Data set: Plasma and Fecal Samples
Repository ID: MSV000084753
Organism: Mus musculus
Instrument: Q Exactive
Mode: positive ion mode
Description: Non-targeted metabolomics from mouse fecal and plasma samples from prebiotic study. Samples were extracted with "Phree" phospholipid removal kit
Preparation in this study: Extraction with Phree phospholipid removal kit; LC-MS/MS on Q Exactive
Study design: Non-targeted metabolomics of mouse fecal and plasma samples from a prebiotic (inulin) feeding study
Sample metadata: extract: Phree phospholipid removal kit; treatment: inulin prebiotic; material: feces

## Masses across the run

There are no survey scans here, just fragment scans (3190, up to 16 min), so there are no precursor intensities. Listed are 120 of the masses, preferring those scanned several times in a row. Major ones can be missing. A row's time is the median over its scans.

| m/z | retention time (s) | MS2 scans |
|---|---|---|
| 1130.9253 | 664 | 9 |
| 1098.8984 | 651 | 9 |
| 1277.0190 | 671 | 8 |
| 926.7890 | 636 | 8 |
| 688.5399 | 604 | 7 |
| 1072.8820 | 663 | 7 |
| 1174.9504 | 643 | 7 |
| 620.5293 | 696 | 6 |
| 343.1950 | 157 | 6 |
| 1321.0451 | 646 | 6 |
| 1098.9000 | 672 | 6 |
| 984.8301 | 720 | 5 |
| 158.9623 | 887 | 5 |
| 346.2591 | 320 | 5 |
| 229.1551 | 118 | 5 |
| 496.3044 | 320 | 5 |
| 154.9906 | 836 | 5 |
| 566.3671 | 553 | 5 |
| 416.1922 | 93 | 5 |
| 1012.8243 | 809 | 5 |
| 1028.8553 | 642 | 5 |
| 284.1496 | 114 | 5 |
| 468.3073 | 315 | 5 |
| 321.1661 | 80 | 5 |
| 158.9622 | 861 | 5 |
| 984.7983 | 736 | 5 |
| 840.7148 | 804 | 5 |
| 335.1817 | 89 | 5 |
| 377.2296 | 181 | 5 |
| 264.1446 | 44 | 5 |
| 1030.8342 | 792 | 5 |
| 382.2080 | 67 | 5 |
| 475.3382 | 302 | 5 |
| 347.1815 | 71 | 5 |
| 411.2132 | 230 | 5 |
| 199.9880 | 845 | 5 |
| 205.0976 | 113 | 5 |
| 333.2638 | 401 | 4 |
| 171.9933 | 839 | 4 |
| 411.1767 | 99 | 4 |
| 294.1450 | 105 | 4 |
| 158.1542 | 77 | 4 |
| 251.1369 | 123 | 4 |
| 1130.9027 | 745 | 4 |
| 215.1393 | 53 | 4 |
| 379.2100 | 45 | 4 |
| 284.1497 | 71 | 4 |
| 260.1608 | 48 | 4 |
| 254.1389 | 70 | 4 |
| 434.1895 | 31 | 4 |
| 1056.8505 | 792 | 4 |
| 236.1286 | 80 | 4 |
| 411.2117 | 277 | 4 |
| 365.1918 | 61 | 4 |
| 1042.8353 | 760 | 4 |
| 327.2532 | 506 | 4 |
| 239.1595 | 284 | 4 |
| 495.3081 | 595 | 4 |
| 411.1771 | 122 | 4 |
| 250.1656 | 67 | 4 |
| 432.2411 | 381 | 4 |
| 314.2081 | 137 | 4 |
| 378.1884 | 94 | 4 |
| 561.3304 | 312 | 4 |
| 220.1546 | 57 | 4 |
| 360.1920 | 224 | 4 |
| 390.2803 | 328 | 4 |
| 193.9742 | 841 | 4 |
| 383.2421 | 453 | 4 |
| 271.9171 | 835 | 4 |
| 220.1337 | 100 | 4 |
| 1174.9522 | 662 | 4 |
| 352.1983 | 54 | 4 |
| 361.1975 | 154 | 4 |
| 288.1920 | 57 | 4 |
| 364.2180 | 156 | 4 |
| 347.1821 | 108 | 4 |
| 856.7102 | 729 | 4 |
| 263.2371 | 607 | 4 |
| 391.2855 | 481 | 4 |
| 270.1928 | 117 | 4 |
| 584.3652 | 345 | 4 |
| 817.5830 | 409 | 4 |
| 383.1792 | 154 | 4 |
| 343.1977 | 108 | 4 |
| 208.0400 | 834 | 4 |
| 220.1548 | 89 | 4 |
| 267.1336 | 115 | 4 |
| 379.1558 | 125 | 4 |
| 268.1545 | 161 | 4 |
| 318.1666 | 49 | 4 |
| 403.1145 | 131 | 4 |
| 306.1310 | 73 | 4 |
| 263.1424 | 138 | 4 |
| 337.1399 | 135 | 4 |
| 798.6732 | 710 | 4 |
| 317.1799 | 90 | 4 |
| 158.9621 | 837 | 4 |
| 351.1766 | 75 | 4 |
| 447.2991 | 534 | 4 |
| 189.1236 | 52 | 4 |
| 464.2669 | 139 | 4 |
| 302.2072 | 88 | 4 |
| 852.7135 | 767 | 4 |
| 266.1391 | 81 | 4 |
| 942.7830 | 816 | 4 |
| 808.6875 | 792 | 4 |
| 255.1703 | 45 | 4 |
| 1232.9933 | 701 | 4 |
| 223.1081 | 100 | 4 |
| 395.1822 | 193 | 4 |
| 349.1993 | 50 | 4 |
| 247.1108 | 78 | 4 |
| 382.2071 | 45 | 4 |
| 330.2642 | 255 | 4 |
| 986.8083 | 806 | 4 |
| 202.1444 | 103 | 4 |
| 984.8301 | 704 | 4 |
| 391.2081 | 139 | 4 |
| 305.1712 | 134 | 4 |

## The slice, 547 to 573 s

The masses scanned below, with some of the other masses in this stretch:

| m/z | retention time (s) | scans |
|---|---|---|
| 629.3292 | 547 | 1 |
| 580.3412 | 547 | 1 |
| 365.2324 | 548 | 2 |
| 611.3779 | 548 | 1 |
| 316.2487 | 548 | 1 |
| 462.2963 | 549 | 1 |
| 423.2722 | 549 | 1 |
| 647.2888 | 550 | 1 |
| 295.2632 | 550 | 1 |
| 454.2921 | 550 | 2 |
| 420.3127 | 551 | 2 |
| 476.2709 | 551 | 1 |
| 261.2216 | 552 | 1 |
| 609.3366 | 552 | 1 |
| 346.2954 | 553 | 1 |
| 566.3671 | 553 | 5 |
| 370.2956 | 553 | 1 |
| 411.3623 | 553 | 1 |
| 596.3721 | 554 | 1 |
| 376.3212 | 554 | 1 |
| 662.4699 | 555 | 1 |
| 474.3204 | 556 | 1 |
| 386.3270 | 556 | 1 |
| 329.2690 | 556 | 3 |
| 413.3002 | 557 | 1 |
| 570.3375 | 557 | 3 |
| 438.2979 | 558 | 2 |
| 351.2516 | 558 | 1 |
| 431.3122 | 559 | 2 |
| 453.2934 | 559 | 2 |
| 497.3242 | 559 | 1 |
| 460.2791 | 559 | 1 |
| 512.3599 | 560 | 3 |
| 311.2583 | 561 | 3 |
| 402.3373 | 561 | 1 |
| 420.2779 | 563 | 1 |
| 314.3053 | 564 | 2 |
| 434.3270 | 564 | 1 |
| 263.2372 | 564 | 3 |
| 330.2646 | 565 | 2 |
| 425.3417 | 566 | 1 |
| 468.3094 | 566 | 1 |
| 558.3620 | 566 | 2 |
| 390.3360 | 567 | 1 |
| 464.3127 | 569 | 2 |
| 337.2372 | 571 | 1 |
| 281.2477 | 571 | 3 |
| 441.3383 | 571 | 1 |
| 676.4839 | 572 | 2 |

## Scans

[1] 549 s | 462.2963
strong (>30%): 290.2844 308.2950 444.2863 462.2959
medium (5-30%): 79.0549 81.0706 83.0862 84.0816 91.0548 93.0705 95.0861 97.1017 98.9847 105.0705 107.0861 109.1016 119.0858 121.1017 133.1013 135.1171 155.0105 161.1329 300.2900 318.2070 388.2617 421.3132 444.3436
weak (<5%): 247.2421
Level 3: related to LPE O-18:2, with -H2 (-2.0157 Da). So [M+H]+ of C23H44NO6P. The formula is firmer than the structure.
Peak assignments:
462.2959 precursor
388.2617 C20H39NO4P+ (C3H6O2 lost)
308.2950 C20H38NO+
290.2844 C20H36N+
155.0105 C3H8O5P+
135.1171 C10H15+
133.1013 C10H13+
121.1017 C9H13+
119.0858 C9H11+
109.1016 C8H13+
107.0861 C8H11+
105.0705 C8H9+
98.9847 H4O4P+
97.1017 C7H13+
95.0861 C7H11+
93.0705 C7H9+
91.0548 C7H7+
84.0816 C5H10N+
83.0862 C6H11+
81.0706 C6H9+
79.0549 C6H7+

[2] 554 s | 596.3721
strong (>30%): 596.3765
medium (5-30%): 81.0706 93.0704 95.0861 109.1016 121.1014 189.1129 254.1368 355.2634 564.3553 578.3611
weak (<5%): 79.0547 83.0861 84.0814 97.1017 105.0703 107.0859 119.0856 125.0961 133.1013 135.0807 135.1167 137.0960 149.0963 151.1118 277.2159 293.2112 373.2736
Mass differences fit H2O to 578.3611. Candidate ion formulas, none certain: C32H55NO7P+ 0.89. If right, neutral C32H54NO7P, [M+H]+. Assuming C32H55NO7P+: assigned product ions: 578.3611 C32H53NO6P+, 373.2736 C24H37O3+, 293.2112 C18H29O3+, 277.2159 C18H29O2+, 189.1129 C9H17O4+, 151.1118 C10H15O+, 149.0963 C10H13O+, 137.0960 C9H13O+, 135.1167 C10H15+, 135.0807 C9H11O+, 133.1013 C10H13+, 125.0961 C8H13O+, 121.1014 C9H13+, 119.0856 C9H11+, 109.1016 C8H13+, 107.0859 C8H11+, 105.0703 C8H9+, 97.1017 C7H13+, 95.0861 C7H11+, 93.0704 C7H9+, 84.0814 C5H10N+, 83.0861 C6H11+, 81.0706 C6H9+, 79.0547 C6H7+.

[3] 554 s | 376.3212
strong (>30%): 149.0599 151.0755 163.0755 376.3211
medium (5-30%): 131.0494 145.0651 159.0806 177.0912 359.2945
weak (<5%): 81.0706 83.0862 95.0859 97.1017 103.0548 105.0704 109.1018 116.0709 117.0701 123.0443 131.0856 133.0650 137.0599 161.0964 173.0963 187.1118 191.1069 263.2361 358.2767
Composition C24H42NO2+; not identified further.
Peak assignments:
376.3211 precursor
359.2945 C24H39O2+ (NH3 lost)
177.0912 C11H13O2+
163.0755 C10H11O2+
159.0806 C11H11O+
151.0755 C9H11O2+
149.0599 C9H9O2+
145.0651 C10H9O+
137.0599 C8H9O2+
131.0494 C9H7O+
123.0443 C7H7O2+

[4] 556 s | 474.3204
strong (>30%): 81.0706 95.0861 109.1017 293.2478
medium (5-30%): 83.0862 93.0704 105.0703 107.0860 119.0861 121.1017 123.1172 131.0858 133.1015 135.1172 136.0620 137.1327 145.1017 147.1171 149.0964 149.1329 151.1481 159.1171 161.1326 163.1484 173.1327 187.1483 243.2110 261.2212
Composition C28H44NO5+; not identified further.
Peak assignments:
293.2478 C19H33O2+
261.2212 C18H29O+
243.2110 C18H27+
187.1483 C14H19+
173.1327 C13H17+
163.1484 C12H19+
161.1326 C12H17+
159.1171 C12H15+
151.1481 C11H19+
149.1329 C11H17+
149.0964 C10H13O+
147.1171 C11H15+
145.1017 C11H13+
137.1327 C10H17+
135.1172 C10H15+
133.1015 C10H13+
131.0858 C10H11+
123.1172 C9H15+
121.1017 C9H13+
119.0861 C9H11+
109.1017 C8H13+
107.0860 C8H11+
105.0703 C8H9+
95.0861 C7H11+
93.0704 C7H9+
83.0862 C6H11+
81.0706 C6H9+

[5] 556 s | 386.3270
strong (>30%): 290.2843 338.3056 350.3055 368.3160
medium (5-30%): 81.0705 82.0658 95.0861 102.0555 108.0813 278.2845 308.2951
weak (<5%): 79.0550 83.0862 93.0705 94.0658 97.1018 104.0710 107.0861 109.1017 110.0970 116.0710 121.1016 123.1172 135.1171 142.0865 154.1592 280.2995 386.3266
Composition C22H44NO4+; not identified further.
Peak assignments:
386.3266 precursor
368.3160 C22H42NO3+ (H2O lost)
350.3055 C22H40NO2+ (2 H2O lost)
338.3056 C21H40NO2+ (CH4O2 lost)
308.2951 C20H38NO+ (C2H6O3 lost)
290.2843 C20H36N+
278.2845 C19H36N+
142.0865 C7H12NO2+
109.1017 C8H13+
108.0813 C7H10N+
102.0555 C4H8NO2+
95.0861 C7H11+
83.0862 C6H11+
82.0658 C5H8N+
81.0705 C6H9+

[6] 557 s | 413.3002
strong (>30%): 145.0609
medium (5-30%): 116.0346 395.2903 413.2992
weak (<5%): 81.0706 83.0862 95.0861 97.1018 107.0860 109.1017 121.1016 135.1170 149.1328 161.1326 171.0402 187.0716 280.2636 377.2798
Ion formula probably C22H41N2O5+. This ion alone may not settle the call.
Peak assignments:
413.2992 precursor
395.2903 C22H39N2O4+ (H2O lost)
145.0609 C5H9N2O3+
116.0346 C4H6NO3+

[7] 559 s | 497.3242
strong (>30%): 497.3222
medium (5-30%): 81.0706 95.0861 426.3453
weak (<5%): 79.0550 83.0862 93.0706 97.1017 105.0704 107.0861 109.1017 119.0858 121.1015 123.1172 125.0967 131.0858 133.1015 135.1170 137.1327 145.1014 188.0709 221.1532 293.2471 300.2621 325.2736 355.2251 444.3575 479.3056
Composition C24H50O8P+; not identified further. This scan alone may not settle the call.
Peak assignments:
497.3222 precursor
355.2251 C16H36O6P+
325.2736 C20H37O3+
221.1532 C14H21O2+
145.1014 C11H13+
137.1327 C10H17+
135.1170 C10H15+
133.1015 C10H13+
131.0858 C10H11+
125.0967 C8H13O+
123.1172 C9H15+
121.1015 C9H13+
119.0858 C9H11+
109.1017 C8H13+
107.0861 C8H11+
105.0704 C8H9+
97.1017 C7H13+
95.0861 C7H11+
93.0706 C7H9+
83.0862 C6H11+
81.0706 C6H9+
79.0550 C6H7+

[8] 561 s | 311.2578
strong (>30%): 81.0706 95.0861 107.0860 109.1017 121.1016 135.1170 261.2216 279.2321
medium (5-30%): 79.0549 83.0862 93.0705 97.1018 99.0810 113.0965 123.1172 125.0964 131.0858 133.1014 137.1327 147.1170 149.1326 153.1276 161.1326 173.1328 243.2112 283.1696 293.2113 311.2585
Level 3: related to FA 18:2;O, with +CH2 (+14.0157 Da). Formula C19H34O3, [M+H]+. Probably one more CH2 (methylated form or homolog); the site is not known. Treat the relationship as a lead only.
Peak assignments:
311.2585 precursor
279.2321 C18H31O2+ (CH4O lost)
261.2216 C18H29O+
243.2112 C18H27+
161.1326 C12H17+
153.1276 C10H17O+
149.1326 C11H17+
147.1170 C11H15+
137.1327 C10H17+
135.1170 C10H15+
133.1014 C10H13+
131.0858 C10H11+
125.0964 C8H13O+
123.1172 C9H15+
121.1016 C9H13+
113.0965 C7H13O+
109.1017 C8H13+
107.0860 C8H11+
99.0810 C6H11O+
97.1018 C7H13+
95.0861 C7H11+
93.0705 C7H9+
83.0862 C6H11+
81.0706 C6H9+
79.0549 C6H7+

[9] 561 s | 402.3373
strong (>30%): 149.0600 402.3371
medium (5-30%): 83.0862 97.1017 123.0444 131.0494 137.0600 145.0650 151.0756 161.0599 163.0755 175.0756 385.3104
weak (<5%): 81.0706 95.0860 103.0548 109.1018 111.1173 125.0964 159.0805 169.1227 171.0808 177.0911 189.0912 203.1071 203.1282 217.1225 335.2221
Composition C26H44NO2+; not identified further.
Peak assignments:
402.3371 precursor
385.3104 C26H41O2+ (NH3 lost)
217.1225 C14H17O2+
203.1071 C13H15O2+
189.0912 C12H13O2+
177.0911 C11H13O2+
175.0756 C11H11O2+
163.0755 C10H11O2+
161.0599 C10H9O2+
159.0805 C11H11O+
151.0756 C9H11O2+
149.0600 C9H9O2+
145.0650 C10H9O+
137.0600 C8H9O2+
131.0494 C9H7O+
123.0444 C7H7O2+
97.1017 C7H13+
95.0860 C7H11+
83.0862 C6H11+
81.0706 C6H9+

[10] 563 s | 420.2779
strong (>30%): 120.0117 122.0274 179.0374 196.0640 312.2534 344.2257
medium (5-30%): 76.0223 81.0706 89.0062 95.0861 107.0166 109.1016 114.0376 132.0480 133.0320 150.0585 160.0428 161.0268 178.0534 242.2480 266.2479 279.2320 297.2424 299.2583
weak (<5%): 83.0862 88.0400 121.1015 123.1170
Ion C21H42NO5S+, likely [M+H]+ of C21H41NO5S; structure open.
Peak assignments:
344.2257 C18H34NO3S+ (C3H8O2 lost)
312.2534 C18H34NO3+
299.2583 C18H35O3+
297.2424 C18H33O3+
279.2320 C18H31O2+
266.2479 C17H32NO+
242.2480 C15H32NO+
196.0640 C6H14NO4S+
179.0374 C6H11O4S+
178.0534 C6H12NO3S+
161.0268 C6H9O3S+
160.0428 C6H10NO2S+
150.0585 C5H12NO2S+
133.0320 C5H9O2S+
132.0480 C5H10NOS+
123.1170 C9H15+
122.0274 C3H8NO2S+
121.1015 C9H13+
120.0117 C3H6NO2S+
114.0376 C5H8NS+
109.1016 C8H13+
107.0166 C3H7O2S+
95.0861 C7H11+
89.0062 C3H5OS+
88.0400 C3H6NO2+
83.0862 C6H11+
81.0706 C6H9+
76.0223 C2H6NS+
Structure candidates for C21H41NO5S [M+H]+, most likely first:
CCCCCCCCCCCCCCC(=O)NC(CSCC(O)CO)C(=O)O (in silico): 23%
something else: 77%

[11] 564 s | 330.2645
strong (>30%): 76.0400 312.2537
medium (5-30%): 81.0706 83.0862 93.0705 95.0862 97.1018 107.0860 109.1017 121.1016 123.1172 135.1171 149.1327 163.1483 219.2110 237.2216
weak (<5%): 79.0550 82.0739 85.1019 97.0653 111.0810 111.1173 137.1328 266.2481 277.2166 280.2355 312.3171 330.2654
Level 2: 3-hydroxyhexadecanoyl glycine | C18H35NO4 | [M+H]+ | C(C)CCCCCCCCCCCC(O)CC(=O)NCC(=O)O The spectrum does not place double bonds or branches.
Peak assignments:
330.2654 precursor
312.2537 C18H34NO3+ (H2O lost)
266.2481 C17H32NO+ (CH2O2 + H2O lost)
237.2216 C16H29O+ (C2H7NO3 lost)
219.2110 C16H27+
163.1483 C12H19+
149.1327 C11H17+
137.1328 C10H17+
135.1171 C10H15+
123.1172 C9H15+
121.1016 C9H13+
111.1173 C8H15+
111.0810 C7H11O+
109.1017 C8H13+
107.0860 C8H11+
97.1018 C7H13+
97.0653 C6H9O+
95.0862 C7H11+
93.0705 C7H9+
85.1019 C6H13+
83.0862 C6H11+
81.0706 C6H9+
79.0550 C6H7+
76.0400 C2H6NO2+

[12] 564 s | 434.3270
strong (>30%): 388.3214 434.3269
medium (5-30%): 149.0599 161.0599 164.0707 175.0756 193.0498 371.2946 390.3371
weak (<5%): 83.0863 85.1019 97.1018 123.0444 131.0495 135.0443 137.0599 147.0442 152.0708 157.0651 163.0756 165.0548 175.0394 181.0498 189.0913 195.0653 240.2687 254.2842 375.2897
Composition C26H44NO4+; not identified further.
Peak assignments:
434.3269 precursor
390.3371 C25H44NO2+ (CO2 lost)
388.3214 C25H42NO2+ (CH2O2 lost)
375.2897 C24H39O3+ (C2H5NO lost)
371.2946 C25H39O2+ (CH5NO2 lost)
254.2842 C17H36N+
240.2687 C16H34N+
195.0653 C10H11O4+
193.0498 C10H9O4+
189.0913 C12H13O2+
181.0498 C9H9O4+
175.0756 C11H11O2+
175.0394 C10H7O3+
165.0548 C9H9O3+
164.0707 C9H10NO2+
163.0756 C10H11O2+
161.0599 C10H9O2+
157.0651 C11H9O+
152.0708 C8H10NO2+
149.0599 C9H9O2+
147.0442 C9H7O2+
137.0599 C8H9O2+
135.0443 C8H7O2+
131.0495 C9H7O+
123.0444 C7H7O2+
97.1018 C7H13+
85.1019 C6H13+
83.0863 C6H11+

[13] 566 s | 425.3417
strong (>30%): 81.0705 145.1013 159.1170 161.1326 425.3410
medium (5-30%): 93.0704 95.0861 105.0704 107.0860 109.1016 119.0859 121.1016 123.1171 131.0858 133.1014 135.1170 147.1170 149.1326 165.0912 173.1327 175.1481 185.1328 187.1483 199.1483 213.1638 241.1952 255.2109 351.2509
Composition C29H45O2+; not identified further.
Peak assignments:
425.3410 precursor
255.2109 C19H27+
241.1952 C18H25+
213.1638 C16H21+
199.1483 C15H19+
187.1483 C14H19+
185.1328 C14H17+
175.1481 C13H19+
173.1327 C13H17+
165.0912 C10H13O2+
161.1326 C12H17+
159.1170 C12H15+
149.1326 C11H17+
147.1170 C11H15+
145.1013 C11H13+
135.1170 C10H15+
133.1014 C10H13+
131.0858 C10H11+
123.1171 C9H15+
121.1016 C9H13+
119.0859 C9H11+
109.1016 C8H13+
107.0860 C8H11+
105.0704 C8H9+
95.0861 C7H11+
93.0704 C7H9+
81.0705 C6H9+

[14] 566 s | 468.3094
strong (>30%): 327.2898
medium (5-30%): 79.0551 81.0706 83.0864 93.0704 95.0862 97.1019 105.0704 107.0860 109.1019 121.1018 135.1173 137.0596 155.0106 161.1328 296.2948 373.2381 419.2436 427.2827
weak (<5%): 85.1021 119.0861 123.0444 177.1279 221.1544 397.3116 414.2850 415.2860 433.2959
Lipid: LPE 17:0 (C22H46NO7P, [M+H]+).
Peak assignments:
427.2827 C20H44O7P+ (C2H3N lost)
327.2898 C20H39O3+
296.2948 C19H38NO+
221.1544 C14H21O2+
177.1279 C12H17O+
161.1328 C12H17+
155.0106 C3H8O5P+
137.0596 C8H9O2+
135.1173 C10H15+
123.0444 C7H7O2+
121.1018 C9H13+
119.0861 C9H11+
109.1019 C8H13+
107.0860 C8H11+
105.0704 C8H9+
97.1019 C7H13+
95.0862 C7H11+
93.0704 C7H9+
85.1021 C6H13+
83.0864 C6H11+
81.0706 C6H9+
79.0551 C6H7+

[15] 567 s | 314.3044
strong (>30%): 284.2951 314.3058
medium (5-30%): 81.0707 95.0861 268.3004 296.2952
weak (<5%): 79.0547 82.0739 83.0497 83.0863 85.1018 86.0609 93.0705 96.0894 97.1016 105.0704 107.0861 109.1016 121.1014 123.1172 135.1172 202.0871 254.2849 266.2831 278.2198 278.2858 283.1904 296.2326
Composition C19H40NO2+; not identified further.
Peak assignments:
314.3058 precursor
296.2952 C19H38NO+ (H2O lost)
284.2951 C18H38NO+ (CH2O lost)
278.2858 C19H36N+ (2 H2O lost)
268.3004 C18H38N+ (CH2O2 lost)
254.2849 C17H36N+ (C2H4O2 lost)
135.1172 C10H15+
123.1172 C9H15+
121.1014 C9H13+
109.1016 C8H13+
107.0861 C8H11+
97.1016 C7H13+
95.0861 C7H11+
93.0705 C7H9+
86.0609 C4H8NO+
85.1018 C6H13+
83.0863 C6H11+
81.0707 C6H9+
Structure candidates for C19H39NO2 [M+H]+, most likely first:
2-amino-1-hydroxynonadecan-3-one, CCCCCCCCCCCCCCCCC(=O)C(N)CO: 21%
something else: 79%

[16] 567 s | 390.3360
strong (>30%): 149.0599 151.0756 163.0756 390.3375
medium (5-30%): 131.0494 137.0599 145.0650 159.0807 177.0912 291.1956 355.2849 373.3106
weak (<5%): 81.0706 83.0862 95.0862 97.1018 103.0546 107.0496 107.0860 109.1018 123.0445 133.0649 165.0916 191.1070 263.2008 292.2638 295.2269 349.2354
Composition C25H44NO2+; not identified further. Likely class: Carboxylic acids and derivatives.
Peak assignments:
390.3375 precursor
373.3106 C25H41O2+ (NH3 lost)
292.2638 C19H34NO+ (C6H10O lost)
191.1070 C12H15O2+
177.0912 C11H13O2+
165.0916 C10H13O2+
163.0756 C10H11O2+
159.0807 C11H11O+
151.0756 C9H11O2+
149.0599 C9H9O2+
145.0650 C10H9O+
137.0599 C8H9O2+
131.0494 C9H7O+
123.0445 C7H7O2+
109.1018 C8H13+
107.0496 C7H7O+
97.1018 C7H13+
95.0862 C7H11+
83.0862 C6H11+
81.0706 C6H9+

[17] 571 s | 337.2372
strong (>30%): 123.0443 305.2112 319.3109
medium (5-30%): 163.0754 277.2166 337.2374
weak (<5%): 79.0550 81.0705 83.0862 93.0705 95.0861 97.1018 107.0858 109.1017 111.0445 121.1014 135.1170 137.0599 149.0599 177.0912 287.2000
Ion C20H33O4+, likely [M+H]+ of C20H32O4; structure open.
Peak assignments:
337.2374 precursor
305.2112 C19H29O3+ (CH4O lost)
277.2166 C18H29O2+ (C2H4O2 lost)
163.0754 C10H11O2+
149.0599 C9H9O2+
123.0443 C7H7O2+
95.0861 C7H11+
Structure candidates for C20H32O4 [M+H]+, most likely first:
COC(=O)CCCCCCCCCCCCc1cc(O)cc(O)c1 (in silico): 12%
something else: 88%

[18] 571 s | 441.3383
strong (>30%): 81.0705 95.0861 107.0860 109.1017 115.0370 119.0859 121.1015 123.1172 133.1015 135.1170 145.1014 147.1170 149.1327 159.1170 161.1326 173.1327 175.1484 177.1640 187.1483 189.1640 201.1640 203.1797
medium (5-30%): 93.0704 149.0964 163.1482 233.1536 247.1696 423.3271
Composition C29H45O3+; not identified further.
Peak assignments:
423.3271 C29H43O2+ (H2O lost)
247.1696 C16H23O2+
233.1536 C15H21O2+
203.1797 C15H23+
201.1640 C15H21+
189.1640 C14H21+
187.1483 C14H19+
177.1640 C13H21+
175.1484 C13H19+
173.1327 C13H17+
163.1482 C12H19+
161.1326 C12H17+
159.1170 C12H15+
149.1327 C11H17+
149.0964 C10H13O+
147.1170 C11H15+
145.1014 C11H13+
135.1170 C10H15+
133.1015 C10H13+
123.1172 C9H15+
121.1015 C9H13+
119.0859 C9H11+
109.1017 C8H13+
107.0860 C8H11+
95.0861 C7H11+
93.0704 C7H9+
81.0705 C6H9+

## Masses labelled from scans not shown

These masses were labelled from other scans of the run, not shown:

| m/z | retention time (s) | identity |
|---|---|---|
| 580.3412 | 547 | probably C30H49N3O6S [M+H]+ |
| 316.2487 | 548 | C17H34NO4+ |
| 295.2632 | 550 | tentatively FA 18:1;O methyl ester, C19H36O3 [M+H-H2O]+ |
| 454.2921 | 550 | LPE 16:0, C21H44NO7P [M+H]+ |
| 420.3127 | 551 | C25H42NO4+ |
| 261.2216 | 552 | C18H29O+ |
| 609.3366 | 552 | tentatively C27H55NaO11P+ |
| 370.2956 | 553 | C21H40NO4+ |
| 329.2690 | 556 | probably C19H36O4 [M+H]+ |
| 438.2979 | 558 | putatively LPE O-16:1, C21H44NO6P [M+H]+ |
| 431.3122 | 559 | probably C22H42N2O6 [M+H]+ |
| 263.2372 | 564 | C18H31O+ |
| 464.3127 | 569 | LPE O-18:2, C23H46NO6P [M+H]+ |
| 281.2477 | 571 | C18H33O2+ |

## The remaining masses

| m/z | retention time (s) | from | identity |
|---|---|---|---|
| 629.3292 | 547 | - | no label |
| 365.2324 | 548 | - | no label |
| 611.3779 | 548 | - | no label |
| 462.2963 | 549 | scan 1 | probably C23H44NO6P [M+H]+ |
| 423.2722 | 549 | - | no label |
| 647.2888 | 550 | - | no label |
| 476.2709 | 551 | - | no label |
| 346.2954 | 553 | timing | probably [M+NH4]+ of the molecule that gives 329.2690 (C19H36O4) |
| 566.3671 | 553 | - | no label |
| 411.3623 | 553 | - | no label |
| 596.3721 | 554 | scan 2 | no label |
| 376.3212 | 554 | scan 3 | C24H42NO2+ |
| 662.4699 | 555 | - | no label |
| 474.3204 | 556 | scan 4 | C28H44NO5+ |
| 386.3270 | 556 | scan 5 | C22H44NO4+ |
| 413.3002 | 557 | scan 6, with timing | probably [M+H-H2O]+ of the molecule that gives 431.3122 (C22H42N2O6) |
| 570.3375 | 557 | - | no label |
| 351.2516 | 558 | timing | probably [M+Na]+ of the molecule that gives 329.2690 (C19H36O4) |
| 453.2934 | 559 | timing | probably [M+Na]+ of the molecule that gives 431.3122 (C22H42N2O6) |
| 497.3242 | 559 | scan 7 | probably C24H50O8P+ |
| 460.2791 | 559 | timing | probably [M+Na]+ of the molecule that gives 438.2979 (putatively LPE O-16:1) |
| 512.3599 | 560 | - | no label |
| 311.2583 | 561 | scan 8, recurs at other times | probably C19H34O3 [M+H]+ (perhaps background, or a peak's tail) |
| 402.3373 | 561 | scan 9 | C26H44NO2+ |
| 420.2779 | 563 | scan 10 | probably C21H41NO5S [M+H]+ |
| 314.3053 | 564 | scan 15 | C19H40NO2+ |
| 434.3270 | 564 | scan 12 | C26H44NO4+ |
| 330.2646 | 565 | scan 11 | putatively 3-hydroxyhexadecanoyl glycine or an isomer, C18H35NO4 [M+H]+ |
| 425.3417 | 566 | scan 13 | C29H45O2+ |
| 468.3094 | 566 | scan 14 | LPE 17:0, C22H46NO7P [M+H]+ |
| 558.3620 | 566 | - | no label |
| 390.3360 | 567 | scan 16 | C25H44NO2+ |
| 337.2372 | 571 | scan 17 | probably C20H32O4 [M+H]+ |
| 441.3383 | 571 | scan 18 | C29H45O3+ |
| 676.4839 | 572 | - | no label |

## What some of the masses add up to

- At 556 s, 3 masses probably come from one molecule, C19H36O4: 329.2690 [M+H]+, 351.2516 [M+Na]+ and 346.2954 [M+NH4]+.
- At 558 s, 2 masses probably come from one molecule, putatively LPE O-16:1 (C21H44NO6P): 438.2979 [M+H]+ and 460.2791 [M+Na]+.
- At 559 s, 3 masses probably come from one molecule, C22H42N2O6: 431.3122 [M+H]+, 453.2934 [M+Na]+ and 413.3002 [M+H-H2O]+.